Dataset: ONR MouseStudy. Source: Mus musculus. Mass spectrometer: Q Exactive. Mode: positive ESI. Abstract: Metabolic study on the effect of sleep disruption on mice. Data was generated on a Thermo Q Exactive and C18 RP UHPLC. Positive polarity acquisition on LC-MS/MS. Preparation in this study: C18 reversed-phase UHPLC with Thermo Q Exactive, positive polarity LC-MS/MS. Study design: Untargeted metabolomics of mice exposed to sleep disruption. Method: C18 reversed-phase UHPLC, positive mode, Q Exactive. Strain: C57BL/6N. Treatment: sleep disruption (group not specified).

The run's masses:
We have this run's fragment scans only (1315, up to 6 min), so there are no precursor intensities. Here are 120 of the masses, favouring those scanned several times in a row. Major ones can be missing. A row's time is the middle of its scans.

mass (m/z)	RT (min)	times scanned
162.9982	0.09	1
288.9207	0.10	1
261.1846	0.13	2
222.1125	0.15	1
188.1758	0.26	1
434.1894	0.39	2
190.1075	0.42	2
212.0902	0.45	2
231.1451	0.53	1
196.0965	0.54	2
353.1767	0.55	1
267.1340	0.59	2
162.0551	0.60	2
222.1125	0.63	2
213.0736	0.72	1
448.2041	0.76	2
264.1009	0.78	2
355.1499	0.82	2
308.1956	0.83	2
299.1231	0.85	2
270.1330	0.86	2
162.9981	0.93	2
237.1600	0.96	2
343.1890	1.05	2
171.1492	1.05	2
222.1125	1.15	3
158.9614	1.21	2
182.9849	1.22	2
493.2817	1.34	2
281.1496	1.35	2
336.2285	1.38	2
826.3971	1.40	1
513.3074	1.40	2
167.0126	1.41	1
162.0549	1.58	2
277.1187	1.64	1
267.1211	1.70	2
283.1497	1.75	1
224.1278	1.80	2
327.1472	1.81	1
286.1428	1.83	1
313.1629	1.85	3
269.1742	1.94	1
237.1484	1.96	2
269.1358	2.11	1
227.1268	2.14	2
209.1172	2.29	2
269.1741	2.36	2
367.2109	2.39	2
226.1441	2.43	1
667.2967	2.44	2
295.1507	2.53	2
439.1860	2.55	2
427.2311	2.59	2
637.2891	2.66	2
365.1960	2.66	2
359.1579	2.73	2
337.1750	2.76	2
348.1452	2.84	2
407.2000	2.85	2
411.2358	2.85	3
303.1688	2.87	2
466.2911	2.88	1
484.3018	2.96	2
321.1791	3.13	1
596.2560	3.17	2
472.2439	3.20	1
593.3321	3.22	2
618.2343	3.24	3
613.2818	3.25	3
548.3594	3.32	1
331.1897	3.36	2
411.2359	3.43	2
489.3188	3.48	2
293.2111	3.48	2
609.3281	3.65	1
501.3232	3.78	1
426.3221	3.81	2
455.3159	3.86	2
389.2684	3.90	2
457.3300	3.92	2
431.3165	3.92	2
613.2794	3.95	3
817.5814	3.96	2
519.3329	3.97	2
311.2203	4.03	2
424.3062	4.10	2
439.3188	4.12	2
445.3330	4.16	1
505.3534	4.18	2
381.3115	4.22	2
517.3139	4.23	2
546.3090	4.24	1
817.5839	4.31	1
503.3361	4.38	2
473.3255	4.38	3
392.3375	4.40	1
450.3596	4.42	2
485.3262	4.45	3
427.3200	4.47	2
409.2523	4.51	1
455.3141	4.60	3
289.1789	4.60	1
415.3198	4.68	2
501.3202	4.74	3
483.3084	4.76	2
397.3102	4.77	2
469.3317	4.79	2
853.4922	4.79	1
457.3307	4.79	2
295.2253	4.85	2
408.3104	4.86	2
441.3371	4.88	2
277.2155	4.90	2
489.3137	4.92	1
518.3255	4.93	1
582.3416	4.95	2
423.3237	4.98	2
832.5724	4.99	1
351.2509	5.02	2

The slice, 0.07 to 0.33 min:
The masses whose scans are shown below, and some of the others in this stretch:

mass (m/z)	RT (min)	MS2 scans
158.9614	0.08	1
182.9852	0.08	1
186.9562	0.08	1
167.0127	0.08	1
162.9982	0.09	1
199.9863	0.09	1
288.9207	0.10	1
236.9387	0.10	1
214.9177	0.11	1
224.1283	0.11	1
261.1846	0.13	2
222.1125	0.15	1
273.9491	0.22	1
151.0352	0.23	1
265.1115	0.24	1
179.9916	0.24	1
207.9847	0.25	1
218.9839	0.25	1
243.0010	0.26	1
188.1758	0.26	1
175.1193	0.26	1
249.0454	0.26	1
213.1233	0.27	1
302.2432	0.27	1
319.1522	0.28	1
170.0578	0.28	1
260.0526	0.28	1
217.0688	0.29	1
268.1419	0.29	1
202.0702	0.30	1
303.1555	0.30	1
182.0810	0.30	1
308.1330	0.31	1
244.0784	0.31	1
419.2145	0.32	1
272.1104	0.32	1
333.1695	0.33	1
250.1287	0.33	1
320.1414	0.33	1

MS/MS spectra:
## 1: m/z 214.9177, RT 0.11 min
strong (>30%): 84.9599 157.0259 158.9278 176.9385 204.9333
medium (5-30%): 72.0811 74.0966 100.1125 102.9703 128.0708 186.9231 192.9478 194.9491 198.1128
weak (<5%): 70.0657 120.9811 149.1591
Likely inorganic or metal-containing ion.

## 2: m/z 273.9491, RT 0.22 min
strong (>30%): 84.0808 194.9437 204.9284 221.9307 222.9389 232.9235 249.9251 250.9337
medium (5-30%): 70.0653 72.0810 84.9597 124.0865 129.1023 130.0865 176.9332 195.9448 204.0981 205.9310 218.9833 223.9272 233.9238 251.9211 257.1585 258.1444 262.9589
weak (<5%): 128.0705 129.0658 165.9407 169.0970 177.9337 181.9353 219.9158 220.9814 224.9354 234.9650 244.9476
Likely inorganic or metal-containing ion.

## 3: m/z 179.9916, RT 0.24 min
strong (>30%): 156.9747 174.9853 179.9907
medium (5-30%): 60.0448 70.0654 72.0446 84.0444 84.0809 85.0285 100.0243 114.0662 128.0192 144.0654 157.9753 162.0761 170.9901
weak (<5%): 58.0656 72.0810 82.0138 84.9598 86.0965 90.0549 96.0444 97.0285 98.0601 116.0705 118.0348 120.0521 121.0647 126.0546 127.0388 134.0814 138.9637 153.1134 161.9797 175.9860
Mass differences fit HPO3 to 100.0243.

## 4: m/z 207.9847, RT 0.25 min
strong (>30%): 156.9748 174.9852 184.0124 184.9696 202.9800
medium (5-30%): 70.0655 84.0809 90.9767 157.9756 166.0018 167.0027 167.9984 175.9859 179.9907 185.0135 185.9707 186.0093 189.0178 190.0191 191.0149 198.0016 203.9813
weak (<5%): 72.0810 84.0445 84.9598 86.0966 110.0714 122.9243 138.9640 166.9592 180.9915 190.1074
Likely inorganic or metal-containing ion. A better scan would help confirm this.

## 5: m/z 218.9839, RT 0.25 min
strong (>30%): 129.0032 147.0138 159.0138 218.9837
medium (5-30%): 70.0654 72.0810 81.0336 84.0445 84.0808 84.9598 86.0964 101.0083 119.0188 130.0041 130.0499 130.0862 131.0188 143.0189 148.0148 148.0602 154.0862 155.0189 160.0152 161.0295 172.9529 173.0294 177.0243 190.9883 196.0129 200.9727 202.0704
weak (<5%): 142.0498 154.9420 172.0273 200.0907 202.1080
Best ion formula, uncertain: C7H4N2NaO3S+. This spectrum alone may not be enough to confirm it. Some main peaks are unassigned, so the spectrum may be mixed.

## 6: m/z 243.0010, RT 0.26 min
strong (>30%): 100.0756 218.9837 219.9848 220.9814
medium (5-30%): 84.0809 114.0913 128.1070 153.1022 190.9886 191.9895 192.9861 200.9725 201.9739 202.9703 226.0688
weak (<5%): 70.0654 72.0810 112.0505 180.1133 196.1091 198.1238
Likely inorganic or metal-containing ion.

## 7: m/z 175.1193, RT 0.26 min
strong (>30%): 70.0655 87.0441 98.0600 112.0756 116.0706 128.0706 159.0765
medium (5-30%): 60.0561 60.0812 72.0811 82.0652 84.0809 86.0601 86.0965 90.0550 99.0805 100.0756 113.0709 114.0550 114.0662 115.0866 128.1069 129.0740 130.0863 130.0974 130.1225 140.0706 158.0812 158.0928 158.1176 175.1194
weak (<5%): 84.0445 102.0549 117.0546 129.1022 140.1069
[M+H]+ of C6H14N4O2, probably Arginine, NC(N)=NCCCC(N)C(=O)O. Likely class: Carboxylic acids and derivatives.
Assigned peaks: 175.1194 C6H15N4O2+ precursor | 158.0928 C6H12N3O2+ (loss of NH3) | 130.0974 C5H12N3O+ (loss of CH3NO) | 116.0706 C5H10NO2+ (loss of CH5N3) | 115.0866 C5H11N2O+ (loss of CH4N2O) | 114.0662 C4H8N3O+ (loss of C2H7NO) | 114.0550 C5H8NO2+ (loss of CH7N3) | 113.0709 C5H9N2O+ (loss of CH6N2O) | 100.0756 C5H10NO+ (loss of CH5N3O) | 98.0600 C5H8NO+ (loss of CH7N3O) | 90.0550 C3H8NO2+ (loss of C3H7N3) | 87.0441 C4H7O2+ (loss of C2H8N4) | 86.0965 C5H12N+ (loss of CH3N3O2) | 86.0601 C4H8NO+ (loss of C2H7N3O) | 84.0809 C5H10N+ (loss of CH5N3O2) | 82.0652 C5H8N+ (loss of CH7N3O2) | 72.0811 C4H10N+ (loss of C2H5N3O2) | 70.0655 C4H8N+ (loss of C2H7N3O2) | 60.0812 C3H10N+ (loss of C3H5N3O2)
Ranked candidates for C6H14N4O2 [M+H]+: Arginine, NC(N)=NCCCC(N)C(=O)O: 78% | something else: 22%

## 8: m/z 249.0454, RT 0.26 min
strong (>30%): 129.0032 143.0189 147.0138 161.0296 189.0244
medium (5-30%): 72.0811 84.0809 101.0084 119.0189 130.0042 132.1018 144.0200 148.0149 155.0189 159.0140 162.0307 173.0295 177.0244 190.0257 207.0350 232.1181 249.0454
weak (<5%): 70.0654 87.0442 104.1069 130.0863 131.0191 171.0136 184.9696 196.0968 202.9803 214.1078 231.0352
Mass differences fit C2H2O to 207.0350, C2H4O2 to 189.0244.

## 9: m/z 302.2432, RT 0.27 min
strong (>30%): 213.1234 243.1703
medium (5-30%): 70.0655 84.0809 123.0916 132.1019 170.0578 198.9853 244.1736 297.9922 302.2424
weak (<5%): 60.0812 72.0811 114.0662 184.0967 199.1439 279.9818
Mass differences fit C3H9N to 243.1703. By mass alone: 84.0809 C5H10N+, 70.0655 C4H8N+.

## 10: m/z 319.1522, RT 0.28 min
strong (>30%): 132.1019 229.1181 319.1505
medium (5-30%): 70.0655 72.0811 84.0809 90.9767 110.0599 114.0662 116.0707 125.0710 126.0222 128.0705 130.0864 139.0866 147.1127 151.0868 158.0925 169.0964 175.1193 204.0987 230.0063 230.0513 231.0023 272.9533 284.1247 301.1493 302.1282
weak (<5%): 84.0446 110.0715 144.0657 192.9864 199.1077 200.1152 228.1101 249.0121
By mass alone: 147.1127 C6H15N2O2+, 144.0657 C6H10NO3+, 116.0707 C5H10NO2+, 84.0809 C5H10N+, 84.0446 C4H6NO+, 72.0811 C4H10N+, 70.0655 C4H8N+. Candidate ion formulas, none certain: C12H24N4O4P+ 0.10.

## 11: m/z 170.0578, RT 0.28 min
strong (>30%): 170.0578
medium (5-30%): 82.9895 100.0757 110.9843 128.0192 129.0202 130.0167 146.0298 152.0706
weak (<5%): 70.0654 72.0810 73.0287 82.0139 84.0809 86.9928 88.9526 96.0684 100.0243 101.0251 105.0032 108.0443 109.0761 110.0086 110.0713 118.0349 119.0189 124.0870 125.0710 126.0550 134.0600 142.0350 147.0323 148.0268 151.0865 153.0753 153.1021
Best ion formula, uncertain: C9H9NNaO+. May be an in-source fragment.

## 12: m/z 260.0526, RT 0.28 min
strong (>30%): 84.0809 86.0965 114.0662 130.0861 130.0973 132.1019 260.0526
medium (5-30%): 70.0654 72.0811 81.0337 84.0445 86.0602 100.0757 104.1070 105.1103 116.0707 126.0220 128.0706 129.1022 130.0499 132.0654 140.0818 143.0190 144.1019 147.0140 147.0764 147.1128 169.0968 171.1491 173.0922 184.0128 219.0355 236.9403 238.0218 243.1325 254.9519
Best ion formula, uncertain: C6H15NO8P+. This spectrum alone may not be enough to confirm it.
Assigned peaks: 260.0526 C6H15NO8P+ precursor | 132.0654 C5H10NO3+ (loss of CH5O5P) | 130.0861 C6H12NO2+ (loss of H3O6P) | 130.0499 C5H8NO3+ | 128.0706 C6H10NO2+ | 104.1070 C5H14NO+ (loss of CHO7P) | 100.0757 C5H10NO+ (loss of CH5O7P) | 86.0965 C5H12N+ (loss of CH3O8P) | 86.0602 C4H8NO+ (loss of C2H7O7P) | 84.0809 C5H10N+ (loss of CH5O8P) | 84.0445 C4H6NO+ | 81.0337 C5H5O+ | 72.0811 C4H10N+ (loss of C2H5O8P) | 70.0654 C4H8N+ (loss of C2H7O8P)
Ranked candidates for C6H14NO8P [M+H]+: glycero-3-phosphoserine, NC(COP(=O)(O)OCC(O)CO)C(=O)O: 39% | something else: 61%

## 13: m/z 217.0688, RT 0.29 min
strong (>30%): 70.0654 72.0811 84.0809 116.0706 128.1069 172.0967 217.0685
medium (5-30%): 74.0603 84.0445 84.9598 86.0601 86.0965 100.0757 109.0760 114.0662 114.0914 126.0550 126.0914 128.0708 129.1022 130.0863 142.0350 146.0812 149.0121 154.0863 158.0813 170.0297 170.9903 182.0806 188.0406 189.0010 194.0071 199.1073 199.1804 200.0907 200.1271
By mass alone: 109.0760 C6H9N2+, 86.0601 C4H8NO+, 84.0445 C4H6NO+, 74.0603 C3H8NO+, 70.0654 C4H8N+.

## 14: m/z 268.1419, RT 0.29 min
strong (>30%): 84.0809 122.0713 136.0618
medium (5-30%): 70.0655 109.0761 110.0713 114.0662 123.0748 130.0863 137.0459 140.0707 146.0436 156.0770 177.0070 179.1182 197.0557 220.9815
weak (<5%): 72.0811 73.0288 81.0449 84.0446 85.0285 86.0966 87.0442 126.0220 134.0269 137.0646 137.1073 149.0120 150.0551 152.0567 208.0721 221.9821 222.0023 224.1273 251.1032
Best ion formula, uncertain: C11H18N5O3+. A better scan would help confirm this.
Assigned peaks: 179.1182 C10H15N2O+ (loss of CH3N3O2) | 156.0770 C6H10N3O2+ (loss of C5H8N2O) | 152.0567 C5H6N5O+ (loss of C6H12O2) | 140.0707 C7H10NO2+ (loss of C4H8N4O) | 137.1073 C8H13N2+ (loss of C3H5N3O3) | 137.0459 C5H5N4O+ (loss of C6H13NO2) | 136.0618 C5H6N5+ (loss of C6H12O3) | 130.0863 C6H12NO2+ (loss of C5H6N4O) | 122.0713 C6H8N3+ (loss of C5H10N2O3) | 114.0662 C4H8N3O+ (loss of C7H10N2O2) | 110.0713 C5H8N3+ (loss of C6H10N2O3) | 109.0761 C6H9N2+ (loss of C5H9N3O3) | 87.0442 C4H7O2+ (loss of C7H11N5O) | 86.0966 C5H12N+ (loss of C6H6N4O3) | 85.0285 C4H5O2+ (loss of C7H13N5O) | 84.0809 C5H10N+ (loss of C6H8N4O3) | 84.0446 C4H6NO+ (loss of C7H12N4O2) | 81.0449 C4H5N2+ (loss of C7H13N3O3) | 72.0811 C4H10N+ (loss of C7H8N4O3) | 70.0655 C4H8N+ (loss of C7H10N4O3)

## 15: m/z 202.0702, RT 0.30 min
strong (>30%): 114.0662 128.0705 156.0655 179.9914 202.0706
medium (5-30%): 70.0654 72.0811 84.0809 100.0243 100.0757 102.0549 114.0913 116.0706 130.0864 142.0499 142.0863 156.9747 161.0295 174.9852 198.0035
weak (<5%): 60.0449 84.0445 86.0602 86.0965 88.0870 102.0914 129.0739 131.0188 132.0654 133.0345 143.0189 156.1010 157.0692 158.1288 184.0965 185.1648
Ion C8H12NO5+, likely [M+H]+ of C8H11NO5; structure open. Likely class: Carboxylic acids and derivatives.
Assigned peaks: 202.0706 C8H12NO5+ precursor | 156.0655 C7H10NO3+ (loss of CH2O2) | 142.0499 C6H8NO3+ (loss of C2H4O2) | 132.0654 C5H10NO3+ (loss of C3H2O2) | 130.0864 C6H12NO2+ (loss of C2O3) | 128.0705 C6H10NO2+ (loss of C2H2O3) | 116.0706 C5H10NO2+ (loss of C3H2O3) | 114.0913 C6H12NO+ (loss of C2O4) | 102.0914 C5H12NO+ (loss of C3O4) | 102.0549 C4H8NO2+ (loss of C4H4O3) | 100.0757 C5H10NO+ (loss of C3H2O4) | 86.0965 C5H12N+ (loss of C3O5) | 86.0602 C4H8NO+ (loss of C4H4O4) | 84.0809 C5H10N+ (loss of C3H2O5) | 84.0445 C4H6NO+ (loss of C4H6O4) | 72.0811 C4H10N+ (loss of C4H2O5) | 70.0654 C4H8N+ (loss of C4H4O5) | 60.0449 C2H6NO+ (loss of C6H6O4)

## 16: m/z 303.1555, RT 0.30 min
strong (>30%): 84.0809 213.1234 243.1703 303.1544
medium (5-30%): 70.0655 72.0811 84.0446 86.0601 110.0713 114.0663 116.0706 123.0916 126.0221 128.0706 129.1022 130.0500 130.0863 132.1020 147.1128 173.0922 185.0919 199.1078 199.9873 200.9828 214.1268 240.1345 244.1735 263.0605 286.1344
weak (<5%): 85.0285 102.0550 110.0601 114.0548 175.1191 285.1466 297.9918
Mass differences fit C6H12O6 to 123.0916. Candidate ion formulas, none certain: C13H23N2O6+ 0.79. Top candidate: [M+H]+ of C13H22N2O6. Under C13H23N2O6+: fragment formulas: 213.1234 C10H17N2O3+, 199.1078 C9H15N2O3+, 185.0919 C8H13N2O3+, 173.0922 C7H13N2O3+, 147.1128 C6H15N2O2+, 132.1020 C6H14NO2+, 130.0863 C6H12NO2+, 130.0500 C5H8NO3+, 129.1022 C6H13N2O+, 128.0706 C6H10NO2+, 123.0916 C7H11N2+, 116.0706 C5H10NO2+, 114.0548 C5H8NO2+, 110.0601 C6H8NO+, 102.0550 C4H8NO2+, 86.0601 C4H8NO+, 85.0285 C4H5O2+, 84.0809 C5H10N+, 84.0446 C4H6NO+, 72.0811 C4H10N+, 70.0655 C4H8N+.

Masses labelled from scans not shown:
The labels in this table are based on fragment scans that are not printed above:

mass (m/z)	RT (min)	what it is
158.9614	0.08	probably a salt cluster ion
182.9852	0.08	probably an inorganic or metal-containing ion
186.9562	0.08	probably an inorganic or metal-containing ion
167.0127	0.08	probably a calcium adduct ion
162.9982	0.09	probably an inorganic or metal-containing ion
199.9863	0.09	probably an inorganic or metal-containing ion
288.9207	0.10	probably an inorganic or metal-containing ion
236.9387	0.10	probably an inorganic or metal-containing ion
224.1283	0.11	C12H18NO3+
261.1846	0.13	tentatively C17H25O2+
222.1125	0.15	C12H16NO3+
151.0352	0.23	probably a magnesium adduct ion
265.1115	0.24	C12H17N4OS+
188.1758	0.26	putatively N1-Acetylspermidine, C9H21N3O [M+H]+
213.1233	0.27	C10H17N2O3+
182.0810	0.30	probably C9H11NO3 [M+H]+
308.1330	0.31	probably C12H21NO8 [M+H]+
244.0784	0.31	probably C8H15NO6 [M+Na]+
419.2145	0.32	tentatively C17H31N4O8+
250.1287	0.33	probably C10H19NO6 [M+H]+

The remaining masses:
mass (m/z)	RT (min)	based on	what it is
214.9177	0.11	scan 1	probably an inorganic or metal-containing ion
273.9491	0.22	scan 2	probably an inorganic or metal-containing ion
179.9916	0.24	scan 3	unlabelled
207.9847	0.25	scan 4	probably an inorganic or metal-containing ion
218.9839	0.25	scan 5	tentatively C7H4N2NaO3S+ (the spectrum may be mixed)
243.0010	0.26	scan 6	probably an inorganic or metal-containing ion
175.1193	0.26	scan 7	likely Arginine, C6H14N4O2 [M+H]+
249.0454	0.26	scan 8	unlabelled
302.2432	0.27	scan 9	unlabelled
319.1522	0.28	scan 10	unlabelled
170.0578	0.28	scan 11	tentatively C9H9NNaO+
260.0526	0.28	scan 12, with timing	tentatively C6H15NO8P+, though it may just be [M+K]+ of the molecule that gives 244.0784 (C8H15NO6)
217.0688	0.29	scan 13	unlabelled
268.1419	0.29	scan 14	tentatively C11H18N5O3+
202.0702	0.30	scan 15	probably C8H11NO5 [M+H]+
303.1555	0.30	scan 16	unlabelled
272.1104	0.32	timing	probably [M+Na]+ of the molecule that gives 250.1287 (C10H19NO6)
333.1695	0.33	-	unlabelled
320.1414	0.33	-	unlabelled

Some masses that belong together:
- At 0.33 min, 2 masses probably come from one molecule, C10H19NO6: 250.1287 [M+H]+ and 272.1104 [M+Na]+.